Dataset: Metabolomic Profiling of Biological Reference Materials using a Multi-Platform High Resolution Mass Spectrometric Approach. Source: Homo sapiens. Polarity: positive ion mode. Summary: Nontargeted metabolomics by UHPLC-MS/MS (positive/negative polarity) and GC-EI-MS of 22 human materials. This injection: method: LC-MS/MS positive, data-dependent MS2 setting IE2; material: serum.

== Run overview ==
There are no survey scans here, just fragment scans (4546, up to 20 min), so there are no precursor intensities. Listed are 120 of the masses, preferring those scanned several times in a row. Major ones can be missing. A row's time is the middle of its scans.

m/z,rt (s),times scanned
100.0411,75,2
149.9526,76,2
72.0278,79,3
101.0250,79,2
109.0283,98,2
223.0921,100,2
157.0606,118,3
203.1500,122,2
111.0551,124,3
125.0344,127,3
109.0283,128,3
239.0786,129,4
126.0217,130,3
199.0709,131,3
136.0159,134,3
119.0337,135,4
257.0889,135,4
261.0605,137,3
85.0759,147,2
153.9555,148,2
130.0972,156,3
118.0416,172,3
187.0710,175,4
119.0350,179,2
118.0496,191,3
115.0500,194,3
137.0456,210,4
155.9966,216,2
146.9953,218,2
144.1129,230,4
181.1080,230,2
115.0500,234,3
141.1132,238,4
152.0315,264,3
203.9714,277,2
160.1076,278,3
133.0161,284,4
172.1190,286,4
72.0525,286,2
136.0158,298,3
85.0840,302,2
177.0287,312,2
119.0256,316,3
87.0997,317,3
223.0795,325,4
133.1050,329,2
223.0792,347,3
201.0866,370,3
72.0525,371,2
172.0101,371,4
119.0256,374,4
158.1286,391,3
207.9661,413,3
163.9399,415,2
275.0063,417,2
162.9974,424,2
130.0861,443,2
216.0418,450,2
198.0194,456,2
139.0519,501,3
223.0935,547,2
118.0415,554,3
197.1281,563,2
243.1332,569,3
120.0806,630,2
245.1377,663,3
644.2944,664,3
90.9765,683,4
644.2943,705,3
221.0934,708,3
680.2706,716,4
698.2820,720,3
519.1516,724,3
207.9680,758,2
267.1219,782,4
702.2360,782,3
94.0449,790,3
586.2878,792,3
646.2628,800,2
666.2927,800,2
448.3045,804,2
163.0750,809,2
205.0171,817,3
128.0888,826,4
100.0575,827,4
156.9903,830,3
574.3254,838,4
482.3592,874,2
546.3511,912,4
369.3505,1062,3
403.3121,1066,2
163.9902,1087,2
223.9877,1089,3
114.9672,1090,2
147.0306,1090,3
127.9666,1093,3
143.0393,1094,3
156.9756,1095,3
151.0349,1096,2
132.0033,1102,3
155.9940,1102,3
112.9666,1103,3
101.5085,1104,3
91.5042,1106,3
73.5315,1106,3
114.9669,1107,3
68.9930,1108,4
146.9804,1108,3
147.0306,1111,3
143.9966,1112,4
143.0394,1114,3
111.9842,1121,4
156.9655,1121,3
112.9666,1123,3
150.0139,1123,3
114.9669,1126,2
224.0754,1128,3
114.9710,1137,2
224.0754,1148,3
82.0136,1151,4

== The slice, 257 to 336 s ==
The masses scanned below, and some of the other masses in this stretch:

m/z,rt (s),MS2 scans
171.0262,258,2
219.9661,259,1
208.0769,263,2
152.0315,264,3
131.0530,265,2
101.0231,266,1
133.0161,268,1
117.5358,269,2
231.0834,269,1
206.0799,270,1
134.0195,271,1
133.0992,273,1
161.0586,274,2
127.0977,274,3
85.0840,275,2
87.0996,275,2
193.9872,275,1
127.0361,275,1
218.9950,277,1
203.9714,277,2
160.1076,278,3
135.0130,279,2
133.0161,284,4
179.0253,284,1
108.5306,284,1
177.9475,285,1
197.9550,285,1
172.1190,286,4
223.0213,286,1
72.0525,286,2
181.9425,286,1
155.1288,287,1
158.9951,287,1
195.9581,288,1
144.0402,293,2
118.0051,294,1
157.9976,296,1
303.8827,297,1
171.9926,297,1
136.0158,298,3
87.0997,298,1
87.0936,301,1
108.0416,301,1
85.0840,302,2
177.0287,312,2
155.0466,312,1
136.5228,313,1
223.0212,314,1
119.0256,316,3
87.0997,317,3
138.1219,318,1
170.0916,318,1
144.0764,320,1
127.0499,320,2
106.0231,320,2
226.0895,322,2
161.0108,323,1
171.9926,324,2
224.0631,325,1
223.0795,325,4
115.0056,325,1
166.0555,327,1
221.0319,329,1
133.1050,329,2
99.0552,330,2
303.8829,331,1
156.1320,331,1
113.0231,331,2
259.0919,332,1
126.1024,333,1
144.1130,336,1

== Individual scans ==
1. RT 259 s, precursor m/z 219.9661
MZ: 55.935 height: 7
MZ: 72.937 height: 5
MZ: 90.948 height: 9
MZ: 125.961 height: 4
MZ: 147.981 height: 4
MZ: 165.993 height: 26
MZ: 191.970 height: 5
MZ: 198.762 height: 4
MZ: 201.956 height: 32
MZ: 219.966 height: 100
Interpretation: Reads as inorganic or metal-containing ion.

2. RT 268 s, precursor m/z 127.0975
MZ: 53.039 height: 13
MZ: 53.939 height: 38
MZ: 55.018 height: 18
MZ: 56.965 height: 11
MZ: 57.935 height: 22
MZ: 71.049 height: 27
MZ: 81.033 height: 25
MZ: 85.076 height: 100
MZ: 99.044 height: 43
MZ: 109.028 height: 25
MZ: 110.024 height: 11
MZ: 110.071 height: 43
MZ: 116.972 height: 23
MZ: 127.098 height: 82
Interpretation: C5H11N4+; most likely C5H10N4 as [M+H]+. No structure assigned.

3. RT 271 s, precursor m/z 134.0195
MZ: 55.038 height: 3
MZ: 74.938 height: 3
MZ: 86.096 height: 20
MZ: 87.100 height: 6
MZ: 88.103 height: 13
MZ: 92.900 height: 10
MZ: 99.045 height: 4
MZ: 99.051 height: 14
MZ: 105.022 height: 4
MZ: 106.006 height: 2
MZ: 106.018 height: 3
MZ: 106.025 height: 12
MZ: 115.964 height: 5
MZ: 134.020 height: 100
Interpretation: Losses from the precursor: CO to 106.025.

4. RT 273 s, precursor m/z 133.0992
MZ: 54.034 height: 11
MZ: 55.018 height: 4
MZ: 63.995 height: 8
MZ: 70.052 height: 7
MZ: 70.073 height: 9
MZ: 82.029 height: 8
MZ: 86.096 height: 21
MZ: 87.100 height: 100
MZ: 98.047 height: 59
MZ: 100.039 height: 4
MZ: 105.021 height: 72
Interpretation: No confident match or formula.

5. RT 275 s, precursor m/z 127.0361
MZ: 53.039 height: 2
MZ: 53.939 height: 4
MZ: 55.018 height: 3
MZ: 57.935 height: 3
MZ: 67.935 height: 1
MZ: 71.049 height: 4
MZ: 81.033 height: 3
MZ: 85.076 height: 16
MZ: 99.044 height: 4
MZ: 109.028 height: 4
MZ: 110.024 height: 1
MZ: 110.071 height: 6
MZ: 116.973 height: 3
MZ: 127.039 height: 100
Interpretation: Composition C6H7O3+; not identified further.

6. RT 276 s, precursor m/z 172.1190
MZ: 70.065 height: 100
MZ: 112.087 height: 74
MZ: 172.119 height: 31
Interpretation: C6H14N5O+; most likely C6H13N5O as [M+H]+. No structure assigned.
Assigned peaks: 70.065 = C4H8N+ | 112.087 = C5H10N3+ (CH4N2O lost) | 172.119 = C6H14N5O+ precursor

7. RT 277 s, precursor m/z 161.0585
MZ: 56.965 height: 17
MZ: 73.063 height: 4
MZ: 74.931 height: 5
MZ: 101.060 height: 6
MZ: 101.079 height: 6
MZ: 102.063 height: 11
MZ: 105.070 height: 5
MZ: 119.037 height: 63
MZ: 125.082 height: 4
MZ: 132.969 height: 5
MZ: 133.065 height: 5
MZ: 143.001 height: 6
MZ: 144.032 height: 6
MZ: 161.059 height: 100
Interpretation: By mass alone: 125.082 C5H9N4+, 105.070 C8H9+.

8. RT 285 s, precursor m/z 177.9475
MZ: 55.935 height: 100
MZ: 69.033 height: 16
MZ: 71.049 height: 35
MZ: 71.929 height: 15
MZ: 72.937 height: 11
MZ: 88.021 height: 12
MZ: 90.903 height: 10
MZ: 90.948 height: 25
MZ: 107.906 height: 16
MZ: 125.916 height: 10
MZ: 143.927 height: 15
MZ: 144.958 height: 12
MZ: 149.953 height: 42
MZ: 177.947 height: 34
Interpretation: Reads as inorganic or metal-containing ion.

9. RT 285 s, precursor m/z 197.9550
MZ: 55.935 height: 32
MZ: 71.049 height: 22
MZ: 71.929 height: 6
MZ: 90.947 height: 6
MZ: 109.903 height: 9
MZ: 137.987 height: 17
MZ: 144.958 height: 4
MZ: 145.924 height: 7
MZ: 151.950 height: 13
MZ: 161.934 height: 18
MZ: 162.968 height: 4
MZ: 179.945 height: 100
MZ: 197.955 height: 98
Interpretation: Reads as inorganic or metal-containing ion.

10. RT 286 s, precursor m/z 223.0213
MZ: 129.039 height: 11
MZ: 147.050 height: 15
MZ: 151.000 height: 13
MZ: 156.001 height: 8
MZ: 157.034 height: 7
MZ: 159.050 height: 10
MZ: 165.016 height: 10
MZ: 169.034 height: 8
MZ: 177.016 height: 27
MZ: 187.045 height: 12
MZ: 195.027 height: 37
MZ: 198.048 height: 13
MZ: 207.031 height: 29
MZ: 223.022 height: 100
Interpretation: Losses from the precursor: CO to 195.027, HCl to 187.045, CH2O2 to 177.016.

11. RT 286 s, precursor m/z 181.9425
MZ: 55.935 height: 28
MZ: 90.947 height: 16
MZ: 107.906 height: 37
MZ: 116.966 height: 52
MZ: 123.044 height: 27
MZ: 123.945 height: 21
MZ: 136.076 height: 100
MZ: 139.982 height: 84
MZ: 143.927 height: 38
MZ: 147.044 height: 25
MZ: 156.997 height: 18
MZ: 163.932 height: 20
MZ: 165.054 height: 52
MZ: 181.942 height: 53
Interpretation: Reads as inorganic or metal-containing ion.

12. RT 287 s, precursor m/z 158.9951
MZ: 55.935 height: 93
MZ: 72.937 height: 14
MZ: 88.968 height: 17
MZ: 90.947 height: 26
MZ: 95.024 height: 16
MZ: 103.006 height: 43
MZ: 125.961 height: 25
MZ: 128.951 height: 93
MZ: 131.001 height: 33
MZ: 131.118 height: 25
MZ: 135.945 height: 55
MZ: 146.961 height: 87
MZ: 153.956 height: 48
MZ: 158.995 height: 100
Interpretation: Reads as inorganic or metal-containing ion.

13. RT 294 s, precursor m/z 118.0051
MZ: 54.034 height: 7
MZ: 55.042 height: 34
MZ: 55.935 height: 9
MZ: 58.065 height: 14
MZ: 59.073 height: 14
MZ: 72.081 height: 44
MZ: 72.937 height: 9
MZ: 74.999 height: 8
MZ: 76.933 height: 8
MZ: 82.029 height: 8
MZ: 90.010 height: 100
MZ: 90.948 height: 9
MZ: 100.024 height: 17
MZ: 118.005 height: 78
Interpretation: Losses from the precursor: CO to 90.010. By mass alone: 82.029 C4H4NO+, 54.034 C3H4N+.

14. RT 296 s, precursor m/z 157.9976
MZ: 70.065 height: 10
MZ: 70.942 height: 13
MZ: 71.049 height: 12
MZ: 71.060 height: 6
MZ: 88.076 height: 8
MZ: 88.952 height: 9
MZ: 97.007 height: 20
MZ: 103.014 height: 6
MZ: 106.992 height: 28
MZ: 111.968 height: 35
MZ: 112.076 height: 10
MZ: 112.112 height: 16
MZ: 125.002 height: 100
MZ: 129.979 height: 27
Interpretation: Not annotated.

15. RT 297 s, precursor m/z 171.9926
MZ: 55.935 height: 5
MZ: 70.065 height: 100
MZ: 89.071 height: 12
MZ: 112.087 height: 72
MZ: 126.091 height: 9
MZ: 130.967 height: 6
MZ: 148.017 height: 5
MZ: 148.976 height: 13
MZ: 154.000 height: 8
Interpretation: No annotation.

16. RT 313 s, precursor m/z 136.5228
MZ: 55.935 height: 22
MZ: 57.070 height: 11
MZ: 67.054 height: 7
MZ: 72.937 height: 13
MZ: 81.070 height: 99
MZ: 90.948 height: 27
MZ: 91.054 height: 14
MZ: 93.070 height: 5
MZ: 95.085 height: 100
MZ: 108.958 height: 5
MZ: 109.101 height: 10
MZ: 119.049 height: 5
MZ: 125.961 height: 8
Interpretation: No confident match or formula.

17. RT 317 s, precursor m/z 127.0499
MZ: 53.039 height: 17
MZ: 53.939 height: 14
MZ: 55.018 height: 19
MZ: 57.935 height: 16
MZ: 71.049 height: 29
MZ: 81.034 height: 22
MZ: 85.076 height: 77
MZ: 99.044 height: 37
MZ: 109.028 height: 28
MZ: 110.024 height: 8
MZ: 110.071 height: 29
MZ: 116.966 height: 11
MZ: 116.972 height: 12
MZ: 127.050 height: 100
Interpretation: C5H7N2O2+; most likely C5H6N2O2 as [M+H]+. No structure assigned.

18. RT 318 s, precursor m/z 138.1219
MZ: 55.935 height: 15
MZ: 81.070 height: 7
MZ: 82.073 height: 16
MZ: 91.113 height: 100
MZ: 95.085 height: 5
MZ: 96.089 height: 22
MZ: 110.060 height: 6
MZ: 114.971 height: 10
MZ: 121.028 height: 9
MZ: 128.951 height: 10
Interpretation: Not annotated.

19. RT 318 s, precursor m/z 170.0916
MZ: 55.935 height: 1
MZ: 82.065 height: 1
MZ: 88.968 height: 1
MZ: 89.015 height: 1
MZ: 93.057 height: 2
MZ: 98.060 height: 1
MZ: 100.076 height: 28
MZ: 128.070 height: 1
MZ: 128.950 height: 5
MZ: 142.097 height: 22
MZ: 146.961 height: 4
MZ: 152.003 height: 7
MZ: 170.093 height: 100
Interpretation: Composition C7H12N3O2+; not identified further.
Assigned peaks: 82.065 = C5H8N+ (C2H4N2O2 lost) | 98.060 = C5H8NO+ (C2H4N2O lost) | 100.076 = C5H10NO+ (C2H2N2O lost) | 128.070 = C6H10NO2+ (CH2N2 lost) | 142.097 = C6H12N3O+ (CO lost) | 170.093 = C7H12N3O2+ precursor

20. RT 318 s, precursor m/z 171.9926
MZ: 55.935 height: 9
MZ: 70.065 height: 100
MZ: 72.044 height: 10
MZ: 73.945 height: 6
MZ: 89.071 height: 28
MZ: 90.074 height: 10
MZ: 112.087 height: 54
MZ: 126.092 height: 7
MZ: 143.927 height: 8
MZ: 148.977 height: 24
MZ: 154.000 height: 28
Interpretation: No confident match or formula.

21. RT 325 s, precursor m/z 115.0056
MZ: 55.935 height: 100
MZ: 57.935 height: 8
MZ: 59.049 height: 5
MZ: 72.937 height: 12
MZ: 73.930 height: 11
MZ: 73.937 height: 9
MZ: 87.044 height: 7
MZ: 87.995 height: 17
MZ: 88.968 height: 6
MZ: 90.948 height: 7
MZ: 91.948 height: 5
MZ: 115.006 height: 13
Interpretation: Composition C4H4ClN2+; not identified further. Possibly formed in the source. Some main peaks are unassigned, so the spectrum may be mixed.

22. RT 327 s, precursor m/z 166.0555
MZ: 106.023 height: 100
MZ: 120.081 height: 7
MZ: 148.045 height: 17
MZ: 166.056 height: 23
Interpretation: Losses from the precursor: H2O to 148.045. By mass alone: 120.081 C8H10N+.

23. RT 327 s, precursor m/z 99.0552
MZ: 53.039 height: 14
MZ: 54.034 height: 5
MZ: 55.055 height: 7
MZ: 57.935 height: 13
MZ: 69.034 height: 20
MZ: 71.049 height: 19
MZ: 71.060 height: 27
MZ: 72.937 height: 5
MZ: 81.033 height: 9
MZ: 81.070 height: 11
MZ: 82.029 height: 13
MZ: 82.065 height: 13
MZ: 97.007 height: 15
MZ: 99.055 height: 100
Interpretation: Composition C4H7N2O+; not identified further.

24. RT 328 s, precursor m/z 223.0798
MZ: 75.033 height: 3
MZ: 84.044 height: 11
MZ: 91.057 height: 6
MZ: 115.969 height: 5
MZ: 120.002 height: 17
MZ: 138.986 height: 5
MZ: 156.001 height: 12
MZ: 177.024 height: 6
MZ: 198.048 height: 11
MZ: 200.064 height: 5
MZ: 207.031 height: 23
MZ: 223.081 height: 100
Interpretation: Reads as siloxane background ion. This scan alone may not settle the call.

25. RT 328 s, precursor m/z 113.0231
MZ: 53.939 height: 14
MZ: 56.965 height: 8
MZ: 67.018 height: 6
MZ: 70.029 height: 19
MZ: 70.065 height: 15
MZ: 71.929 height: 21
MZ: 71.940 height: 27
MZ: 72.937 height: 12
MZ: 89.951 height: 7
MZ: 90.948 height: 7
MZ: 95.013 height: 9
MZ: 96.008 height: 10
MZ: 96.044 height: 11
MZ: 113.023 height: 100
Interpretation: Losses from the precursor: H2O to 95.013, CH2O2 to 67.018. By mass alone: 95.013 C5H3O2+, 67.018 C4H3O+.

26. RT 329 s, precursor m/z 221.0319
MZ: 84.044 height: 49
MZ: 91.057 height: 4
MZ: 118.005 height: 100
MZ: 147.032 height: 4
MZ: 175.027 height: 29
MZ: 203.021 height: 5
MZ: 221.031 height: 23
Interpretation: Best ion formula, uncertain: C7H10ClN2O4+.
Assigned peaks: 84.044 = C4H6NO+ | 118.005 = C4H5ClNO+ | 147.032 = C5H8ClN2O+ (C2H2O3 lost) | 175.027 = C6H8ClN2O2+ (CH2O2 lost) | 203.021 = C7H8ClN2O3+ (H2O lost) | 221.031 = C7H10ClN2O4+ precursor

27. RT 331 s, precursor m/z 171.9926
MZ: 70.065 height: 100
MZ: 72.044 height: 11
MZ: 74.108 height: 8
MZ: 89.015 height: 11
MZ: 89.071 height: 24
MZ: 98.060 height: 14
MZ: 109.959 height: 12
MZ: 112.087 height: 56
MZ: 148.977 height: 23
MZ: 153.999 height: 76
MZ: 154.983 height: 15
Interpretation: Not annotated.

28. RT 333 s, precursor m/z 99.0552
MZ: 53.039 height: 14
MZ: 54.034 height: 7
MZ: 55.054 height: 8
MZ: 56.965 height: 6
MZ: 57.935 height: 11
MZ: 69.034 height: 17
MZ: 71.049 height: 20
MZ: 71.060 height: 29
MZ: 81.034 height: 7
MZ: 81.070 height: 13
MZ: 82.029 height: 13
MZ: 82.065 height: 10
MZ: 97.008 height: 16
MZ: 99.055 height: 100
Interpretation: Composition C4H7N2O+; not identified further.

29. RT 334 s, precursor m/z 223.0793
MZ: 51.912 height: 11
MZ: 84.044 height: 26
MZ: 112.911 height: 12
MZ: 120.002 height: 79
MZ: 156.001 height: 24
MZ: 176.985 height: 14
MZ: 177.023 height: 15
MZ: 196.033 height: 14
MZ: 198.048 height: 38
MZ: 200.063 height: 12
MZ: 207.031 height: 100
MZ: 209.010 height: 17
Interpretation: Reads as siloxane background ion. This scan alone may not settle the call.

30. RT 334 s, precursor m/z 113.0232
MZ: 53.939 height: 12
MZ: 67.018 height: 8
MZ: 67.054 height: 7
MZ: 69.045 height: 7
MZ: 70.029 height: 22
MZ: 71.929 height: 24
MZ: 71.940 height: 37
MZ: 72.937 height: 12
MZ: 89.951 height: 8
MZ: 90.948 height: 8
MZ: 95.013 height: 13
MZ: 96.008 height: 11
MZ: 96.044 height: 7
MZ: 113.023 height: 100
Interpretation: Losses from the precursor: H2O to 95.013, CH2O2 to 67.018. By mass alone: 95.013 C5H3O2+, 67.018 C4H3O+.

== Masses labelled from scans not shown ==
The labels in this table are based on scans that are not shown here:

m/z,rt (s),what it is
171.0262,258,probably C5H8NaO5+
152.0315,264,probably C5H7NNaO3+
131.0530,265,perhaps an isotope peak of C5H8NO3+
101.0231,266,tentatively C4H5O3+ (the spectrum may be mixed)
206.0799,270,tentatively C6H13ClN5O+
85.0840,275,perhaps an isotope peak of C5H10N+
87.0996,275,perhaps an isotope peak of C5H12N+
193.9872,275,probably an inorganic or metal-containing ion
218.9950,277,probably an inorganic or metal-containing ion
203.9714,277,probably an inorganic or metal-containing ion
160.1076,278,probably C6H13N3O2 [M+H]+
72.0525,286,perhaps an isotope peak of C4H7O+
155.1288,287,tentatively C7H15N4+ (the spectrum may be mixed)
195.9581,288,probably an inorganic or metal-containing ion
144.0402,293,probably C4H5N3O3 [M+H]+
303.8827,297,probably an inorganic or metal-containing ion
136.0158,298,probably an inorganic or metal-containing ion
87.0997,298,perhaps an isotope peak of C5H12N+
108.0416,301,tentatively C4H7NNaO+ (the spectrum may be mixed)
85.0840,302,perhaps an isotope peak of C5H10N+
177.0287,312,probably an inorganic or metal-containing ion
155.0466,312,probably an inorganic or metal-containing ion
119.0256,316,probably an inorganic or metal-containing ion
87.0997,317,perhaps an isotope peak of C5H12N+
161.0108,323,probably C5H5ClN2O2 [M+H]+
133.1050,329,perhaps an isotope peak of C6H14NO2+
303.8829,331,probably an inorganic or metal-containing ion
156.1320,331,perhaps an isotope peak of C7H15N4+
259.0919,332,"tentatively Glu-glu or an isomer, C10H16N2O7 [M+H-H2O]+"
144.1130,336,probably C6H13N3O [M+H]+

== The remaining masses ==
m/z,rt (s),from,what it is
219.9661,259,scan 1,probably an inorganic or metal-containing ion
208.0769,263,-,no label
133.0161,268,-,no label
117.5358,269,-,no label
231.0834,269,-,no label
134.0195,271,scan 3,no label
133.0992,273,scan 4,no label
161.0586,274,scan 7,no label
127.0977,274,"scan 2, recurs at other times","probably C5H10N4 [M+H]+ (perhaps background, or a peak's tail)"
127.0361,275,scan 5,probably C6H7O3+
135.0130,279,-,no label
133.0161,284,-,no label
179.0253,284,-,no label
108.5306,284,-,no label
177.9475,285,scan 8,probably an inorganic or metal-containing ion
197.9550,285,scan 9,probably an inorganic or metal-containing ion
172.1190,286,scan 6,probably C6H13N5O [M+H]+
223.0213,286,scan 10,no label
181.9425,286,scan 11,probably an inorganic or metal-containing ion
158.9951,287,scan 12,probably an inorganic or metal-containing ion
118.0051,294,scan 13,no label
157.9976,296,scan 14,no label
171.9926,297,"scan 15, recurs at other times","no label (perhaps background, or a peak's tail)"
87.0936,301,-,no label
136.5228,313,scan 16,no label
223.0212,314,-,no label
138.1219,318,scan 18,no label
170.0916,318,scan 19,C7H12N3O2+
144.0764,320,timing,probably [M+NH4]+ of the molecule that gives 127.0499 (C5H6N2O2)
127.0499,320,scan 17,probably C5H6N2O2 [M+H]+
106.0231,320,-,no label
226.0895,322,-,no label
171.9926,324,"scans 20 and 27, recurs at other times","no label (perhaps background, or a peak's tail)"
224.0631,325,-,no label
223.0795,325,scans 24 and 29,probably a siloxane background ion
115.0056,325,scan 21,probably C4H4ClN2+ (the spectrum may be mixed)
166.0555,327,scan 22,no label
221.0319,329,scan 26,tentatively C7H10ClN2O4+
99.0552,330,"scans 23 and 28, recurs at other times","probably C4H7N2O+ (perhaps background, or a peak's tail)"
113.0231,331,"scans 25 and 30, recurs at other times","no label (perhaps background, or a peak's tail)"
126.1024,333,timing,probably [M+H-H2O]+ of the molecule that gives 144.1130 (C6H13N3O)

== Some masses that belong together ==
- At 320 s, 2 masses probably come from one molecule, C5H6N2O2: 127.0499 [M+H]+ and 144.0764 [M+NH4]+.
- At 336 s, 2 masses probably come from one molecule, C6H13N3O: 144.1130 [M+H]+ and 126.1024 [M+H-H2O]+.